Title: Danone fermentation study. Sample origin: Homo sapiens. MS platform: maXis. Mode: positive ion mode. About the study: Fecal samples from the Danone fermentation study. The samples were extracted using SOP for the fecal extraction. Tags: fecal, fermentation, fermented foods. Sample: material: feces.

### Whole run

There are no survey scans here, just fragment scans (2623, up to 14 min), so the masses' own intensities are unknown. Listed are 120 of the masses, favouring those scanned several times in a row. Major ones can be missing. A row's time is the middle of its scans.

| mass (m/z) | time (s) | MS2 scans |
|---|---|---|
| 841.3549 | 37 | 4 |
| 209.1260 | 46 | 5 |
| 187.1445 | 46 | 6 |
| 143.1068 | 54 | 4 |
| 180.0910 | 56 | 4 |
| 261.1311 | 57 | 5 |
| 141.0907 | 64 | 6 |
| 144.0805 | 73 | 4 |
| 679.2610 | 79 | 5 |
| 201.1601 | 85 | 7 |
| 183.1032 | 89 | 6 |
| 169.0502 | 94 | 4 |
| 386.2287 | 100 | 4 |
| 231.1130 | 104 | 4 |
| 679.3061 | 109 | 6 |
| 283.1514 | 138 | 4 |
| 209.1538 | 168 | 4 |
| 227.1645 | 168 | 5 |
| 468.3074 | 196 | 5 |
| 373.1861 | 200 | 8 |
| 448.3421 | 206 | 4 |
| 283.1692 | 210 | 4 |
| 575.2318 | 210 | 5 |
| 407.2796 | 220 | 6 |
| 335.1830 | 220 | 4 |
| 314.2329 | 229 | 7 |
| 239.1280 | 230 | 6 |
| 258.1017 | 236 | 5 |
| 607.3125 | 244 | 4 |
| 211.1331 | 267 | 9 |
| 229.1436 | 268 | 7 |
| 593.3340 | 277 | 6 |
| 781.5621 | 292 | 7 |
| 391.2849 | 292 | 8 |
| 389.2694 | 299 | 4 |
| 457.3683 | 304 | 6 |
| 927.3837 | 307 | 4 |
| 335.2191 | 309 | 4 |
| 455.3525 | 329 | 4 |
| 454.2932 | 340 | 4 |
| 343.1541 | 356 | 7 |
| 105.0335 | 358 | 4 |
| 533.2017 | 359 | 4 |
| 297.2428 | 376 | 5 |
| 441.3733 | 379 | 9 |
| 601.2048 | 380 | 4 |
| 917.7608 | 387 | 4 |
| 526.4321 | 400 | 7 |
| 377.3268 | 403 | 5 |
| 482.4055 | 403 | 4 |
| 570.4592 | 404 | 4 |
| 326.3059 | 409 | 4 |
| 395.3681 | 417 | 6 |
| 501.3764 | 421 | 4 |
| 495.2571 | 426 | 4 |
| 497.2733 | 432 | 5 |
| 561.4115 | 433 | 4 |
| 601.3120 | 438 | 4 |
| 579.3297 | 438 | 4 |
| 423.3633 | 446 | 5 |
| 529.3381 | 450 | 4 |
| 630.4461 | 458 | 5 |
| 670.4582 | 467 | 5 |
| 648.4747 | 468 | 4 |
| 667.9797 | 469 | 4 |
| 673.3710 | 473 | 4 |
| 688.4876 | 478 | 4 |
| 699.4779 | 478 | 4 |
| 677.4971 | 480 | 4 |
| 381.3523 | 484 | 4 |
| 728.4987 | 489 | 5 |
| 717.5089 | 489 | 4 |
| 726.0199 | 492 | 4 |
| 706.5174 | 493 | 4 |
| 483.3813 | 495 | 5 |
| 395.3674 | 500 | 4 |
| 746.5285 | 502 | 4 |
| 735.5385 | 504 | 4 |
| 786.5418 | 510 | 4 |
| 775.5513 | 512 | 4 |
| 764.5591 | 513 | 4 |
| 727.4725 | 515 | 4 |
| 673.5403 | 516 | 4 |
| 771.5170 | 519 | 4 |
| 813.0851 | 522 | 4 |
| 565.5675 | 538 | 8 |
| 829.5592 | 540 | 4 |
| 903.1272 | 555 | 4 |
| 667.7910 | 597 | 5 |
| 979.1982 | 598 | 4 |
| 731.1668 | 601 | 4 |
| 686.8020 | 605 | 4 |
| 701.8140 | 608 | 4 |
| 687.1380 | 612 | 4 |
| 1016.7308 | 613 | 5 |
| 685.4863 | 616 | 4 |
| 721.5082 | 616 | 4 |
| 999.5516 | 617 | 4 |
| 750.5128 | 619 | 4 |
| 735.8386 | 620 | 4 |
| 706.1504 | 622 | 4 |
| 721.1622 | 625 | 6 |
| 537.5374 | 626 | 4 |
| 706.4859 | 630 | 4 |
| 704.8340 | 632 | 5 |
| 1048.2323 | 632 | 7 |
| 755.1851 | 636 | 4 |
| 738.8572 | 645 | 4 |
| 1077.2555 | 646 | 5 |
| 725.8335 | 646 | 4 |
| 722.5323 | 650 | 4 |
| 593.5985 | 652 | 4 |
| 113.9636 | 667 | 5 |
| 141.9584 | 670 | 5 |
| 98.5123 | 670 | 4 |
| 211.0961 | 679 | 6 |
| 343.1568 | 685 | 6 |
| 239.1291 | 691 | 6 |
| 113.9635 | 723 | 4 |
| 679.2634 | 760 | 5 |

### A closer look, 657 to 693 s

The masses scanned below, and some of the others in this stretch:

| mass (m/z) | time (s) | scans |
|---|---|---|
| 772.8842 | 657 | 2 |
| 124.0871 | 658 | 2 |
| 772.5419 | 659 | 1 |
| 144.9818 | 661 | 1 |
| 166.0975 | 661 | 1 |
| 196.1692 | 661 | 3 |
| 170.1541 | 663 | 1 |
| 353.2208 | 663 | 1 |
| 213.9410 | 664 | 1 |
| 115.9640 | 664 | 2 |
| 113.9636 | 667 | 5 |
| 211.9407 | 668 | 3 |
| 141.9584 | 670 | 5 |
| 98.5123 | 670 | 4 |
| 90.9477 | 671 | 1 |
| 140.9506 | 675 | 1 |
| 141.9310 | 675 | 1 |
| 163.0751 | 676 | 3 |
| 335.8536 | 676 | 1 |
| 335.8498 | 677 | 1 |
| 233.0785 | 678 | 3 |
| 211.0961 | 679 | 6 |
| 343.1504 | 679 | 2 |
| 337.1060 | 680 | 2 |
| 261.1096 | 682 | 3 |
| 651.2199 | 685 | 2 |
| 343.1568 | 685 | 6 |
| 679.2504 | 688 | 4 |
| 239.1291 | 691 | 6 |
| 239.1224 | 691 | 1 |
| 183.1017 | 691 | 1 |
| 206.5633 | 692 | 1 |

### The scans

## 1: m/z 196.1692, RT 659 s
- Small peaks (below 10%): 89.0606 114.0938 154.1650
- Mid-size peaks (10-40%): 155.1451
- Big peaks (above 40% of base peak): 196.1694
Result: The ion is C12H22NO+. This scan alone may not settle the call.

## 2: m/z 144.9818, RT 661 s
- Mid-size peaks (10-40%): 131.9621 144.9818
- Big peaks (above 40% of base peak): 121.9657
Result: Reads as inorganic or metal-containing ion. Confidence 0.80.

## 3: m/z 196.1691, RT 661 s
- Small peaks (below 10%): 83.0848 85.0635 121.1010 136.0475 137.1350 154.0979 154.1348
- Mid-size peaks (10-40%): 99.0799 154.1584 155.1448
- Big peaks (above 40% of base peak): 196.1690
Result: The ion is C12H22NO+. This scan alone may not settle the call.

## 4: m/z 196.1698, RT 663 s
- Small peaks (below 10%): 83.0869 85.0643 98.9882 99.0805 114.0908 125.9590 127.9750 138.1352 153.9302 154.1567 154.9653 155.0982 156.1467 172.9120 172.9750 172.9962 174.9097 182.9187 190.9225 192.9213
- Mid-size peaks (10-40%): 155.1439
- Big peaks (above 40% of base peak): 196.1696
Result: The ion is C12H22NO+. This scan alone may not settle the call.

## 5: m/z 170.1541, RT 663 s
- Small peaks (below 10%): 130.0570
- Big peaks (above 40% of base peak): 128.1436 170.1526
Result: C10H20NO+; most likely C10H19NO as [M+H]+. No structure assigned. Confidence 0.86.
Peak assignments: 170.1526 C10H20NO+ (precursor); 128.1436 C8H18N+ (loss of C2H2O)

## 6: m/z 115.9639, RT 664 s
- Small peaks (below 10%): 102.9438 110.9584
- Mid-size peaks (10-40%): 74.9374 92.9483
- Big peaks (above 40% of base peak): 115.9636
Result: Reads as inorganic or metal-containing ion. Confidence 0.80.

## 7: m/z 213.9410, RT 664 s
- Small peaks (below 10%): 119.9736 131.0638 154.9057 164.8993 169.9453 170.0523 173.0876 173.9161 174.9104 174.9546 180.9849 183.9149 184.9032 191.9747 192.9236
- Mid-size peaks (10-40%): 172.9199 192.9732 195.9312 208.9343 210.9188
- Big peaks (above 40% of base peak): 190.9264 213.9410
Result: Reads as inorganic or metal-containing ion. Confidence 0.65.

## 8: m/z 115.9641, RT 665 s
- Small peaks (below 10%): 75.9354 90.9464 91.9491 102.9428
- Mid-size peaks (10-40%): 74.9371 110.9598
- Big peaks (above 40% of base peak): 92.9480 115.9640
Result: Reads as inorganic or metal-containing ion. Confidence 0.80.

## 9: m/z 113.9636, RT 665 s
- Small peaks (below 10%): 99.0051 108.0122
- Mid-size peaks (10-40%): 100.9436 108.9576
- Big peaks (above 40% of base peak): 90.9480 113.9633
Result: Reads as inorganic or metal-containing ion. Confidence 0.80.

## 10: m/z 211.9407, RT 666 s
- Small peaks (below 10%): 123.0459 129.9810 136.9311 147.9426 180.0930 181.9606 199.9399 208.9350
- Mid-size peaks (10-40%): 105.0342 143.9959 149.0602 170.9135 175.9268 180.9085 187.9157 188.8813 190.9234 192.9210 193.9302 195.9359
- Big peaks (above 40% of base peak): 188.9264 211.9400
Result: Reads as inorganic or metal-containing ion. Confidence 0.65.

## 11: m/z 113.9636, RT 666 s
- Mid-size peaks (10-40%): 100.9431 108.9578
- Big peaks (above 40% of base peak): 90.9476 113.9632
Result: Reads as inorganic or metal-containing ion. Confidence 0.80.

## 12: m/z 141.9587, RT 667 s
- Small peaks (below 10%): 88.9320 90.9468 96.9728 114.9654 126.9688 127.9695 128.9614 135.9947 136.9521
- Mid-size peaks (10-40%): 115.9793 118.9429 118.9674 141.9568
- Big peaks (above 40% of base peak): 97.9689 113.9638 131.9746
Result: Reads as inorganic or metal-containing ion. Confidence 0.80.

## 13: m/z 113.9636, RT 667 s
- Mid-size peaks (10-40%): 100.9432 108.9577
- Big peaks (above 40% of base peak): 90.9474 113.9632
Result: Likely iron adduct ion: FeC2H4NO+. Confidence 0.96.

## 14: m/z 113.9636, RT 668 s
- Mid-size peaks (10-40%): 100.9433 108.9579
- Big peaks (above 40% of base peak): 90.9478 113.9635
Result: Reads as inorganic or metal-containing ion. Confidence 0.80.

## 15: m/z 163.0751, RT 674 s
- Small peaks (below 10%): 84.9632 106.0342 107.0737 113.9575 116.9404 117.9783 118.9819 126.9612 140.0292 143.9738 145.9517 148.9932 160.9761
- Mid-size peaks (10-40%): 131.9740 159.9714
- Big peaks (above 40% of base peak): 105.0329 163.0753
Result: C10H11O2+; most likely C10H10O2 as [M+H]+. No structure assigned. This scan alone may not settle the call. Confidence 0.80.
Peak assignments: 163.0753 C10H11O2+ (precursor); 105.0329 C7H5O+ (loss of C3H6O)
Chance of each structure for C10H10O2 [M+H]+: Benzoylacetone, CC(=O)CC(=O)c1ccccc1, p=0.23; Allyl benzoate, C=CCOC(=O)c1ccccc1, p=0.09; 1-(7-methoxycyclohepta-1,3,4,6-tetraen-1-yl)ethanone, COC1=CC=C=CC=C1C(C)=O, p=0.05; something else, p=0.63

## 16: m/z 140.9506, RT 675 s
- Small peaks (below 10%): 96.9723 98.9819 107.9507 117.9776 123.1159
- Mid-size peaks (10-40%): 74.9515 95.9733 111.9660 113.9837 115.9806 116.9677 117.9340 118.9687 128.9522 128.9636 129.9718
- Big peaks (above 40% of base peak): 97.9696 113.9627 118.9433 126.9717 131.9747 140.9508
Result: Reads as inorganic or metal-containing ion. Confidence 0.80.

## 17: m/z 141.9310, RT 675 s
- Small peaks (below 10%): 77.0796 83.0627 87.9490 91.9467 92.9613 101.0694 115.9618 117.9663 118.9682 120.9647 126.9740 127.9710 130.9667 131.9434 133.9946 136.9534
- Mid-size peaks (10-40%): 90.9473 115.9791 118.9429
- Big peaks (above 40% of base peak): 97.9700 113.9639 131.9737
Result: Reads as inorganic or metal-containing ion. Confidence 0.65.

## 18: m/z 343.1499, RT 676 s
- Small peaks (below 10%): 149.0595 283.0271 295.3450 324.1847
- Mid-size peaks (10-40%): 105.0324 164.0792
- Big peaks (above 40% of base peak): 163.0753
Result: Candidate ion formulas, none certain: C15H23N2O7+, score 0.11.

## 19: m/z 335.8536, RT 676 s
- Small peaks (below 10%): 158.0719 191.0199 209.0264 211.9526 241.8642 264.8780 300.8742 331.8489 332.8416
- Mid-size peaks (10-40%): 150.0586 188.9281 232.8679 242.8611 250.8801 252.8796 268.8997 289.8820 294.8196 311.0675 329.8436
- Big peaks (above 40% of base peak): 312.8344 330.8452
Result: Reads as inorganic or metal-containing ion. Confidence 0.65.

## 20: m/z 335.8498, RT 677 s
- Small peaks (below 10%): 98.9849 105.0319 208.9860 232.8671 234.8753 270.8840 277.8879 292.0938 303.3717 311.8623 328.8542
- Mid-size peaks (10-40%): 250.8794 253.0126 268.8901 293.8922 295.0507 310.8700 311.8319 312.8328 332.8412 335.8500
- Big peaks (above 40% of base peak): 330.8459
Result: Reads as inorganic or metal-containing ion. Confidence 0.65.

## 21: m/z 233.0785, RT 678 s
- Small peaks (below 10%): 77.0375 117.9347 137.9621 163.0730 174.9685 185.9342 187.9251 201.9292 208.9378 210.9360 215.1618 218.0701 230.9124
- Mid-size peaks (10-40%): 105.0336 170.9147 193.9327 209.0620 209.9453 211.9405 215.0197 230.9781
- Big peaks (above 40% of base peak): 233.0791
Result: The ion is C11H14NaO4+. Another ion of the same compound would help confirm this.

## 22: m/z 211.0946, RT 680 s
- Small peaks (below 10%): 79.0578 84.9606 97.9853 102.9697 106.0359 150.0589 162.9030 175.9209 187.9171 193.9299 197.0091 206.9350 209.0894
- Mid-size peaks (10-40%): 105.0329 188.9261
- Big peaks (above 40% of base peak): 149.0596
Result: Tentative composition C9H16NaO4+. The call may need more than this one scan.

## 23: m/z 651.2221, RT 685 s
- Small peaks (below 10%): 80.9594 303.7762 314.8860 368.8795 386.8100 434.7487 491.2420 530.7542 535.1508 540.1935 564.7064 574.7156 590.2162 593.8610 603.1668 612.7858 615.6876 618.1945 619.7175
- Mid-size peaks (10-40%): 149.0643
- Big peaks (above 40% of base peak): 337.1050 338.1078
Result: Tentative composition C36H36NaO10+. This scan alone may not settle the call. Confidence 0.78.
Peak assignments: 337.1050 C18H18NaO5+

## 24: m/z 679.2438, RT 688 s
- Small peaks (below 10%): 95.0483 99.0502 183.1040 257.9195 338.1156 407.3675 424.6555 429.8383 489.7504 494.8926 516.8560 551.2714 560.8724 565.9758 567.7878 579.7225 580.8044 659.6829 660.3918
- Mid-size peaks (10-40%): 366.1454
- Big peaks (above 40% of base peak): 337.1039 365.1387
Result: Tentative composition C35H35N8O5S+. Confidence 0.69.
Peak assignments: 338.1156 C19H12N7+; 95.0483 C6H7O+
Chance of each structure for C35H34N8O5S [M+H]+: [C-]#[N+]C(=Cc1cc2c(s1)-c1ccc(N(C)CCOC(=O)NCc3ccc(COc4nc(N)nc5nc[nH]c45)cc3)cc1C2(C)C)C(=O)OC, p=0.22; COC(=O)C(C#N)=Cc1cc2c(s1)-c1ccc(N(C)CCOC(=O)NCc3ccc(COc4nc(N)nc5nc[nH]c45)cc3)cc1C2(C)C, p=0.11; something else, p=0.67

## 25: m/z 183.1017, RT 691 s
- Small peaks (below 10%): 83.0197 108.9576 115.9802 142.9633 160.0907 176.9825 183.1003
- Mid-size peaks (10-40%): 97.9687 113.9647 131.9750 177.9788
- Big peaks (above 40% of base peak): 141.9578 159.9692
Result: Reads as inorganic or metal-containing ion. Confidence 0.80.

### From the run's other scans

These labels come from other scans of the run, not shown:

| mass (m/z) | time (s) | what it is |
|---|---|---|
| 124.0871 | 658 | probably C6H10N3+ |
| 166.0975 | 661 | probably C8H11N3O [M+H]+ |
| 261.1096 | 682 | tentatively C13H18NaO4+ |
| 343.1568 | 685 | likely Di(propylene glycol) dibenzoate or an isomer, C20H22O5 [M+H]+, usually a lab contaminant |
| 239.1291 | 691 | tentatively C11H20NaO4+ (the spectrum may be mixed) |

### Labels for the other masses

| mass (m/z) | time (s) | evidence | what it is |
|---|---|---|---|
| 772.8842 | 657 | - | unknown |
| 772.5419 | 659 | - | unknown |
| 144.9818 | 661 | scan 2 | probably an inorganic or metal-containing ion |
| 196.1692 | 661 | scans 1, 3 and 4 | probably C12H22NO+ |
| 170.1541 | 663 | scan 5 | probably C10H19NO [M+H]+ |
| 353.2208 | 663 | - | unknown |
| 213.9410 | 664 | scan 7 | probably an inorganic or metal-containing ion |
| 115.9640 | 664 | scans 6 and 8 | probably an inorganic or metal-containing ion |
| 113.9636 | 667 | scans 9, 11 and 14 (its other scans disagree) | probably an inorganic or metal-containing ion |
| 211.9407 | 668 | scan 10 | probably an inorganic or metal-containing ion |
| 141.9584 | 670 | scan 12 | probably an inorganic or metal-containing ion |
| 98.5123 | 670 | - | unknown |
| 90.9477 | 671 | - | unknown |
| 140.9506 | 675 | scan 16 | probably an inorganic or metal-containing ion |
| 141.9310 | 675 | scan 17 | probably an inorganic or metal-containing ion |
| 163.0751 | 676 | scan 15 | probably C10H10O2 [M+H]+ |
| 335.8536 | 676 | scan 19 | probably an inorganic or metal-containing ion |
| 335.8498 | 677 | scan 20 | probably an inorganic or metal-containing ion |
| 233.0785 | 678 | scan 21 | probably C11H14NaO4+ |
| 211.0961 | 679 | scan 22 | tentatively C9H16NaO4+ |
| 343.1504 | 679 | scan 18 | unknown |
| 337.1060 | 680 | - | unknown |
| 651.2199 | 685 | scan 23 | tentatively C36H36NaO10+ |
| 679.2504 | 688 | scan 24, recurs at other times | tentatively C35H35N8O5S+ (perhaps background, or a peak's tail) |
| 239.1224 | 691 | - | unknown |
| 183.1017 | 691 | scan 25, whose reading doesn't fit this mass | unknown |
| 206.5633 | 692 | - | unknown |